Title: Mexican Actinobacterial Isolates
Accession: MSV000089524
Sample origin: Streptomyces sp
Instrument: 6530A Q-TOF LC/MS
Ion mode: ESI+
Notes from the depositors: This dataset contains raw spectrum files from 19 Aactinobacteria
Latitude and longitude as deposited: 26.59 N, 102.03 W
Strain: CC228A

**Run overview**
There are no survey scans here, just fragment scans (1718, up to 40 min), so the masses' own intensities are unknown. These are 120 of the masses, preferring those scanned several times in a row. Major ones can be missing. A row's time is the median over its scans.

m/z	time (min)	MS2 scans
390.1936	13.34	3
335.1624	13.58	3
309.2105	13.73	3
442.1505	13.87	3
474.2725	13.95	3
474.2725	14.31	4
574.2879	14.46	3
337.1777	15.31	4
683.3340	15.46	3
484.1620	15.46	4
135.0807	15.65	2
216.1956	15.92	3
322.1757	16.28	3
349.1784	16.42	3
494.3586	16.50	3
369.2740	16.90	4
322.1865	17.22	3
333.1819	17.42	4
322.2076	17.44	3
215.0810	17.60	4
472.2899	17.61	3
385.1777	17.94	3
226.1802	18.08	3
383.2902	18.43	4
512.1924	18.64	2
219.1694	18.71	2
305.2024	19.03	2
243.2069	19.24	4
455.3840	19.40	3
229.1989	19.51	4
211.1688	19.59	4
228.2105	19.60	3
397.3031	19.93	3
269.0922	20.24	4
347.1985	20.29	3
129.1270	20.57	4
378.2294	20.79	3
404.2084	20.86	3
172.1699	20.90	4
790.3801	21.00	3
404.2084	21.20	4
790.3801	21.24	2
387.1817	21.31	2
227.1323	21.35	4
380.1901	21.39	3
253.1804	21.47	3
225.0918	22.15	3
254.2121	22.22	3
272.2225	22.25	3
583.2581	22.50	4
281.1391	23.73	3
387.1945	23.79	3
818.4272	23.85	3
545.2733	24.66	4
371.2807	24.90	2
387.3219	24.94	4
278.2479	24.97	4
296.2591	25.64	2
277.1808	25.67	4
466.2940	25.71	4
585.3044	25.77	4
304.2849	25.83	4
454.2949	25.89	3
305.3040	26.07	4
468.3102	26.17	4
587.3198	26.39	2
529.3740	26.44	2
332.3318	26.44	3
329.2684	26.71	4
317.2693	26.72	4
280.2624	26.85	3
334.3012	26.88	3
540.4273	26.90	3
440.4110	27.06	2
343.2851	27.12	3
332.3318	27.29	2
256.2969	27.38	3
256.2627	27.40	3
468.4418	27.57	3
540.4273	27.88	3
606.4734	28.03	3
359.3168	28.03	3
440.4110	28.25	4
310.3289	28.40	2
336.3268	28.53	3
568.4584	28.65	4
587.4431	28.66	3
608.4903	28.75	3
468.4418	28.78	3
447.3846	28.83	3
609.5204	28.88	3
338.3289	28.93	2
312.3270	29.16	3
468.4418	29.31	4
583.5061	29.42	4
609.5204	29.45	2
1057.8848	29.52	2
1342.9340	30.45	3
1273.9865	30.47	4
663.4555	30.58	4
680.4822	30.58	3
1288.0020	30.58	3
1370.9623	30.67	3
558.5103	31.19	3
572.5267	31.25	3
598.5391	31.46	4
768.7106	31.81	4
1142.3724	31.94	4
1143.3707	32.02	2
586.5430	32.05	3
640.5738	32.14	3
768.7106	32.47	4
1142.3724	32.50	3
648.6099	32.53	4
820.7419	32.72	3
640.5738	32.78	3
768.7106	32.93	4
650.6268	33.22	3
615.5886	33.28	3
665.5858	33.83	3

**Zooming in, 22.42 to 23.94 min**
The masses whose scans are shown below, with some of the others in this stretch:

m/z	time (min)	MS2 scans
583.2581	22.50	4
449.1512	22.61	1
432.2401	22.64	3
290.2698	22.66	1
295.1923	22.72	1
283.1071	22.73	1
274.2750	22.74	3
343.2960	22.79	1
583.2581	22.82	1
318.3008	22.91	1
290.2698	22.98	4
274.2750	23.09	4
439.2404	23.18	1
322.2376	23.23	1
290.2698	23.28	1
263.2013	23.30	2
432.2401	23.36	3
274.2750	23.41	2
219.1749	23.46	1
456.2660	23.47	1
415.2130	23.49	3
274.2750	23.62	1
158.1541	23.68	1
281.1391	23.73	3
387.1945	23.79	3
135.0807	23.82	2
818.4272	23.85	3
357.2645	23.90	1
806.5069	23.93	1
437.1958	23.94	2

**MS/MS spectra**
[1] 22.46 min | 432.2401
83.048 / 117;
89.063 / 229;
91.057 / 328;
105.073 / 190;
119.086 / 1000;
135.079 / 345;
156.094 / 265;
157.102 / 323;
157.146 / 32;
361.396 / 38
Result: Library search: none. Ranked ion formulas (unconfirmed): C21H38NO6S+, score 0.14.

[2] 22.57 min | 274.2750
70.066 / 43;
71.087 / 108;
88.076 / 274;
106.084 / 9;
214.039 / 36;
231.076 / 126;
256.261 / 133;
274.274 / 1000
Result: Composition C16H36NO2+; not identified further. Confidence 1.00.
Annotated peaks: 70.066 C4H8N+ | 71.087 C5H11+ | 88.076 C4H10NO+ | 256.261 C16H34NO+ (H2O lost) | 274.274 C16H36NO2+ (precursor)

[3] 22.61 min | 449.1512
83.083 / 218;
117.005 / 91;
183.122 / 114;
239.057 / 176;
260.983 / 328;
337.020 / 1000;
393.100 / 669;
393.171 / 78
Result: Tentative composition C19H31O8P2+. A better scan would help confirm this.

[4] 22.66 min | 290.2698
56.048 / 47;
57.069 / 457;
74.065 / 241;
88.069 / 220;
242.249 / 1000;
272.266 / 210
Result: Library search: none. Ranked ion formulas (unconfirmed): C16H36NO3+, score 0.28. Fragments with one fitting formula: 57.069 C4H9+.

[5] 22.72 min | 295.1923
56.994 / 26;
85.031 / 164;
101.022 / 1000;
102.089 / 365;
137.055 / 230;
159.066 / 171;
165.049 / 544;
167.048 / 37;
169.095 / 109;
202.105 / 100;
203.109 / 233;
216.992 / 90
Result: C17H27O4+; most likely C17H26O4 as [M+H]+. No structure assigned.

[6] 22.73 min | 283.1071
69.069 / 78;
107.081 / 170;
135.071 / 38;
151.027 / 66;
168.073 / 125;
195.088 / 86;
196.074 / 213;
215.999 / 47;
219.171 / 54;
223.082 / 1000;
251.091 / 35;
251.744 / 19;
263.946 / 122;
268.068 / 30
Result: C16H15N2O3+; most likely C16H14N2O3 as [M+H]+. No structure assigned. Much of the strong signal is not assigned to this ion.

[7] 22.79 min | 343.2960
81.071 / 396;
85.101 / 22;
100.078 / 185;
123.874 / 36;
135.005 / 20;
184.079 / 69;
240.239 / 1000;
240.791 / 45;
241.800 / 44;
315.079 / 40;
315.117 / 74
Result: Tentative composition C19H39N2O3+.

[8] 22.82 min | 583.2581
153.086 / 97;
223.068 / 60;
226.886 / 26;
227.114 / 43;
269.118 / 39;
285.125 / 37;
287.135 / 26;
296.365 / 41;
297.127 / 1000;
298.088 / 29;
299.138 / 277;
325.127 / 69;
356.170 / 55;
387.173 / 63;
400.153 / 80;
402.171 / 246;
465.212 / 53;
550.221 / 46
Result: Tentative composition C33H35N4O6+. Confidence 0.60.
Possible structures for C33H34N4O6 [M+H]+ (probability): 0.15 C=CC1=C(C)C(=O)NC1=Cc1[nH]c(Cc2[nH]c3c(c2CCC(=O)O)C(C)C2=C(C=C)C(=O)NC2=C3)c(CCC(=O)O)c1C | 0.03 COc1cn2c(c(Cc3c4n(cc(OC)c3=O)-c3c(ccnc3CC(C)C)C4O)c1=O)C(=O)c1ccnc(CC(C)C)c1-2 (in silico) | 0.82 none of these
Annotated peaks: 153.086 C4H13N2O4+ | 223.068 C5H11N4O6+ | 227.114 C9H15N4O3+

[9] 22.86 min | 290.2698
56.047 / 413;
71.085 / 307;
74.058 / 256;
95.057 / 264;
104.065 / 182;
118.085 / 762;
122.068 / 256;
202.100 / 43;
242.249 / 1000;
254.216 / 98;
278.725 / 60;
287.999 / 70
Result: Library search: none. No formula scored well. Fragments with one fitting formula: 118.085 C5H12NO2+, 71.085 C5H11+.

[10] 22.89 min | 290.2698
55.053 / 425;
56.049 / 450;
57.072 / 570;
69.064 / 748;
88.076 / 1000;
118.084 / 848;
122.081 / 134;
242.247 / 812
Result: Composition C16H36NO3+; not identified further. Confidence 0.99. Likely class: Organonitrogen compounds.
Possible structures for C16H35NO3 [M+H]+ (probability): 0.52 N,N-bis(2-hydroxyethyl)dodecan-1-amine oxide, CCCCCCCCCCCC[N+]([O-])(CCO)CCO | 0.48 none of these
Annotated peaks: 55.053 C4H7+ | 56.049 C3H6N+ | 57.072 C4H9+ | 88.076 C4H10NO+ | 122.081 C4H12NO3+ | 242.247 C15H32NO+ (CH4O2 lost)

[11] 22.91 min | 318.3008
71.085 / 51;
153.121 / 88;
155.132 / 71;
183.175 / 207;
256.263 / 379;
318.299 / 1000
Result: Tentative composition C18H40NO3+. Confidence 0.64.
Possible structures for C18H36O3 [M+NH4]+ (probability): 0.12 2-hydroxyoctadecanoate, CCCCCCCCCCCCCCCCC(O)C(=O)O | 0.88 none of these
Annotated peaks: 71.085 C5H11+ | 256.263 C16H34NO+ (C2H6O2 lost) | 318.299 C18H40NO3+ (precursor)

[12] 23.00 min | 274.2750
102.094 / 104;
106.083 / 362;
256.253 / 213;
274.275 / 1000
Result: Composition C16H36NO2+; not identified further.

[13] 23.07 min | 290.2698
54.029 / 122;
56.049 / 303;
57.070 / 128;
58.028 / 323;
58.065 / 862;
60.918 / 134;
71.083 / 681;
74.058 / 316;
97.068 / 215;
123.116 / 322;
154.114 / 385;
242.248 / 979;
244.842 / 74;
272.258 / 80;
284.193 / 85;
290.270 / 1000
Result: C16H36NO3+; most likely C16H35NO3 as [M+H]+. No structure assigned. Confidence 0.85.
Possible structures (probability): 0.10 hydroxyhexadecanoate, CCCCCCCCCCCCCCC(O)C(=O)O as [M+NH4]+ | 0.03 N,N-bis(2-hydroxyethyl)dodecan-1-amine oxide, CCCCCCCCCCCC[N+]([O-])(CCO)CCO as [M+H]+ | 0.87 none of these
Annotated peaks: 56.049 C3H6N+ | 57.070 C4H9+ | 58.028 C2H4NO+ | 58.065 C3H8N+ | 123.116 C9H15+ | 242.248 C15H32NO+ (CH4O2 lost) | 272.258 C16H34NO2+ (H2O lost) | 290.270 C16H36NO3+ (precursor)

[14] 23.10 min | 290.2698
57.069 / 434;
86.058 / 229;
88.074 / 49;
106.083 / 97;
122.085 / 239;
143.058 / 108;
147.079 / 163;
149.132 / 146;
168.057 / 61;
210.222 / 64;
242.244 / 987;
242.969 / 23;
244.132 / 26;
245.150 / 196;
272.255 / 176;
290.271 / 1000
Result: Composition C16H36NO3+; not identified further. A better scan would help confirm this.

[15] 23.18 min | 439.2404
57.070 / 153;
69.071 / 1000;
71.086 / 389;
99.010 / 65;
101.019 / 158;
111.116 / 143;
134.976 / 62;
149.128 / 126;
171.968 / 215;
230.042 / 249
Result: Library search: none. No formula scored well. Fragments with one fitting formula: 111.116 C8H15+, 71.086 C5H11+, 69.071 C5H9+, 57.070 C4H9+.

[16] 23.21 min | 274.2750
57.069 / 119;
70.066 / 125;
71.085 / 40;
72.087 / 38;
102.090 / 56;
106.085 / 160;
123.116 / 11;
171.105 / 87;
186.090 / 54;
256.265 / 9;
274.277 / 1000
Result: C16H36NO2+; most likely C16H35NO2 as [M+H]+. No structure assigned. Confidence 0.96.
Possible structures (probability): 0.37 Lauryldiethanolamine, CCCCCCCCCCCCN(CCO)CCO as [M+H]+ | 0.05 Palmitic acid, CCCCCCCCCCCCCCCC(=O)O as [M+NH4]+ | 0.03 Methyl pentadecanoate, CCCCCCCCCCCCCCC(=O)OC as [M+NH4]+ | 0.55 none of these
Annotated peaks: 57.069 C4H9+ | 70.066 C4H8N+ | 71.085 C5H11+ | 102.090 C5H12NO+ | 106.085 C4H12NO2+ | 123.116 C9H15+ | 256.265 C16H34NO+ (H2O lost) | 274.277 C16H36NO2+ (precursor)

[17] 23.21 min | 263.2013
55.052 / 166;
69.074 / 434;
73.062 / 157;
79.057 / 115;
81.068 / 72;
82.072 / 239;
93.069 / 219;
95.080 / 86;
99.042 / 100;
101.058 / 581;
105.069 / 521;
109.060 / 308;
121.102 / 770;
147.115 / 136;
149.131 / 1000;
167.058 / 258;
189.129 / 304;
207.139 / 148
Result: C17H27O2+; most likely C17H26O2 as [M+H]+. No structure assigned. Confidence 0.87.
Possible structures for C17H26O2 [M+H]+ (probability): 0.21 Vetiveryl acetate, CC(=O)OC1C=C(C)C2CC(=C(C)C)CC2C(C)C1 | 0.04 Valerenyl acetate, CC(=O)OCC(C)=CC1CCC(C)C2CCC(C)=C12 | 0.03 CC(=O)OC(C=C(C)C)CC(C)=C1CC=C(C)CC1 | 0.72 none of these
Annotated peaks: 81.068 C6H9+ | 93.069 C7H9+ | 105.069 C8H9+ | 121.102 C9H13+ | 149.131 C11H17+ | 189.129 C13H17O+ (C4H10O lost) | 207.139 C13H19O2+ (C4H8 lost)

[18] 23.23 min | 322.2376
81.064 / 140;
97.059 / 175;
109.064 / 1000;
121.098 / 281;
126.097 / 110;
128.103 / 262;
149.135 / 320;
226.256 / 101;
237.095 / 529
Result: Tentative composition C19H32NO3+. Much of the strong signal is not assigned to this ion.

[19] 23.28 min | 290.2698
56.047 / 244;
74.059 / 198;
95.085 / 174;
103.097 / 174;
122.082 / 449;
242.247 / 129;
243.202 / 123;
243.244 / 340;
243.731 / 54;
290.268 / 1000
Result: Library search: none. No formula scored well. Fragments with one fitting formula: 74.059 C3H8NO+.

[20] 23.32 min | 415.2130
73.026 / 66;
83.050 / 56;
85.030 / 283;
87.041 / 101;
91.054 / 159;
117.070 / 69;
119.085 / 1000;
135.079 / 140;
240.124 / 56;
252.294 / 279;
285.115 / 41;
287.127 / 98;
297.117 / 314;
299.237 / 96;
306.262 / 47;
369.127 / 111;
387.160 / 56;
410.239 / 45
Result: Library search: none. Ranked ion formulas (unconfirmed): C25H27N4O2+, score 0.08. Fragments with one fitting formula: 85.030 C4H5O2+.

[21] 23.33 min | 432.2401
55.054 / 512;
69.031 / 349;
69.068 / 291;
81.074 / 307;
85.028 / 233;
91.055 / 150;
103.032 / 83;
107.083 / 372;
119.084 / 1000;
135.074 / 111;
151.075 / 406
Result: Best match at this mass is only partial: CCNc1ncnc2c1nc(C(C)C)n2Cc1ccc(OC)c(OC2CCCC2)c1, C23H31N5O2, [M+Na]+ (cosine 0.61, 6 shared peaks). No formula scored well. Fragments with one fitting formula: 55.054 C4H7+.

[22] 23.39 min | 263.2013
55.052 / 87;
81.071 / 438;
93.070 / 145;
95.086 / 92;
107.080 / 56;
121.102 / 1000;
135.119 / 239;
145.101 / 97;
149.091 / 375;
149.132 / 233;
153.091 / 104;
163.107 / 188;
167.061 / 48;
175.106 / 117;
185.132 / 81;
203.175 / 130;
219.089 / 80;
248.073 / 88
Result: Composition C17H27O2+; not identified further. Confidence 0.97.
Annotated peaks: 81.071 C6H9+ | 93.070 C7H9+ | 95.086 C7H11+ | 121.102 C9H13+ | 135.119 C10H15+ | 145.101 C11H13+ | 149.132 C11H17+ | 153.091 C9H13O2+ | 185.132 C14H17+

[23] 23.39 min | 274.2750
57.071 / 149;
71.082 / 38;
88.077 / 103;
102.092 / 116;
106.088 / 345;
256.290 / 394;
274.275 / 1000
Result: Composition C16H36NO2+; not identified further. Confidence 1.00.
Annotated peaks: 57.071 C4H9+ | 88.077 C4H10NO+ | 102.092 C5H12NO+ | 106.088 C4H12NO2+ | 274.275 C16H36NO2+ (precursor)

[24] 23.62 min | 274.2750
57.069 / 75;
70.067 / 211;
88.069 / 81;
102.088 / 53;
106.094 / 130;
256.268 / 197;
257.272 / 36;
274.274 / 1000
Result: Tentatively Lauryldiethanolamine, CCCCCCCCCCCCN(CCO)CCO or a related isomer (C16H35NO2, [M+H]+).

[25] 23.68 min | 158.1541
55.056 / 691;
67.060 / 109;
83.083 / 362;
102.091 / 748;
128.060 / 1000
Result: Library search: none. No formula scored well. Mass differences fit C4H8 to 102.091. Fragments with one fitting formula: 55.056 C4H7+.

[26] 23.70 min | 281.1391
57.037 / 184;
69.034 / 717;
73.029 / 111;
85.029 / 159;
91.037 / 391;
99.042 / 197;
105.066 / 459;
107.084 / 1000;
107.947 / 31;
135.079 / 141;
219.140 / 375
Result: Composition C15H21O5+; not identified further. Confidence 0.99.
Annotated peaks: 69.034 C4H5O+ | 73.029 C3H5O2+ | 85.029 C4H5O2+ | 99.042 C5H7O2+ | 107.084 C8H11+ | 135.079 C9H11O+ | 219.140 C14H19O2+ (CH2O3 lost)

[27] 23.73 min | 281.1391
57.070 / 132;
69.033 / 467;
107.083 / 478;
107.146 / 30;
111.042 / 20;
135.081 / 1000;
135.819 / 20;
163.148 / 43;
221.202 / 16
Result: Composition C15H21O5+; not identified further. Confidence 1.00.
Possible structures for C15H22O6 [M+H-H2O]+ (probability): 0.27 Cc1ccc(C2OC(CO)C(O)C(C(O)CO)O2)cc1C | 0.09 Cc1ccc(C2OCC(O)C(C(O)C(O)CO)O2)cc1C | 0.07 Cc1ccc(C2OCC(O)C(C(O)C(O)CO)O2)c(C)c1 | 0.57 none of these
Annotated peaks: 57.070 C4H9+ | 69.033 C4H5O+ | 135.081 C9H11O+ | 163.148 C12H19+

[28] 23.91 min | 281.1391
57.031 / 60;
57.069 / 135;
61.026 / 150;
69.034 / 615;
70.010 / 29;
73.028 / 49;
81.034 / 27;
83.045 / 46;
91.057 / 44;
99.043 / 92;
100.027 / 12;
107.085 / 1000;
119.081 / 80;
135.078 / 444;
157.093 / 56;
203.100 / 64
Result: Composition C15H21O5+; not identified further. Confidence 1.00.
Possible structures for C15H22O6 [M+H-H2O]+ (probability): 0.27 Cc1ccc(C2OC(CO)C(O)C(C(O)CO)O2)cc1C | 0.09 Cc1ccc(C2OCC(O)C(C(O)C(O)CO)O2)cc1C | 0.07 Cc1ccc(C2OCC(O)C(C(O)C(O)CO)O2)c(C)c1 | 0.57 none of these
Annotated peaks: 57.069 C4H9+ | 69.034 C4H5O+ | 73.028 C3H5O2+ | 99.043 C5H7O2+ | 107.085 C8H11+

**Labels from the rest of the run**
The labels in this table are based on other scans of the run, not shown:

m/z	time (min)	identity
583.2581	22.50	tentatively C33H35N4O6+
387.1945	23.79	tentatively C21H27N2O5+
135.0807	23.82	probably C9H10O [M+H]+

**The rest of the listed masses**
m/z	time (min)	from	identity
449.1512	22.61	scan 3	tentatively C19H31O8P2+
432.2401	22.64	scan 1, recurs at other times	unlabelled (perhaps background, or a peak's tail)
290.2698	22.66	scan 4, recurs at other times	unlabelled (perhaps background, or a peak's tail)
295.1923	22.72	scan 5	probably C17H26O4 [M+H]+
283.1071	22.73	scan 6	probably C16H14N2O3 [M+H]+ (the spectrum may be mixed)
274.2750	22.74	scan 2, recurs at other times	C16H36NO2+ (perhaps background, or a peak's tail)
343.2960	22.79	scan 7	tentatively C19H39N2O3+
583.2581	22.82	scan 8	tentatively C33H35N4O6+
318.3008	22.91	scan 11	tentatively C18H40NO3+
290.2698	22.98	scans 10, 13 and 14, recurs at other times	probably C16H35NO3 [M+H]+ (perhaps background, or a peak's tail)
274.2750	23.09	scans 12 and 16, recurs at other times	probably C16H35NO2 [M+H]+ (perhaps background, or a peak's tail)
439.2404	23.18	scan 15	unlabelled
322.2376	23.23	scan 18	tentatively C19H32NO3+ (the spectrum may be mixed)
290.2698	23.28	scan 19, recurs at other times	unlabelled (perhaps background, or a peak's tail)
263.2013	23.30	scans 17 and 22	probably C17H26O2 [M+H]+
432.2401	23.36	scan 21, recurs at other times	unlabelled (perhaps background, or a peak's tail)
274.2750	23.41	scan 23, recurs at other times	C16H36NO2+ (perhaps background, or a peak's tail)
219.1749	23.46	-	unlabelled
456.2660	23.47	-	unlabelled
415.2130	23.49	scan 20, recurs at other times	unlabelled (perhaps background, or a peak's tail)
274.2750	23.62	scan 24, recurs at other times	tentatively Lauryldiethanolamine or an isomer, C16H35NO2 [M+H]+, usually a lab contaminant (perhaps background, or a peak's tail)
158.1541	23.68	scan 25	unlabelled
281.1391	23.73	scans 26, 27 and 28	C15H21O5+
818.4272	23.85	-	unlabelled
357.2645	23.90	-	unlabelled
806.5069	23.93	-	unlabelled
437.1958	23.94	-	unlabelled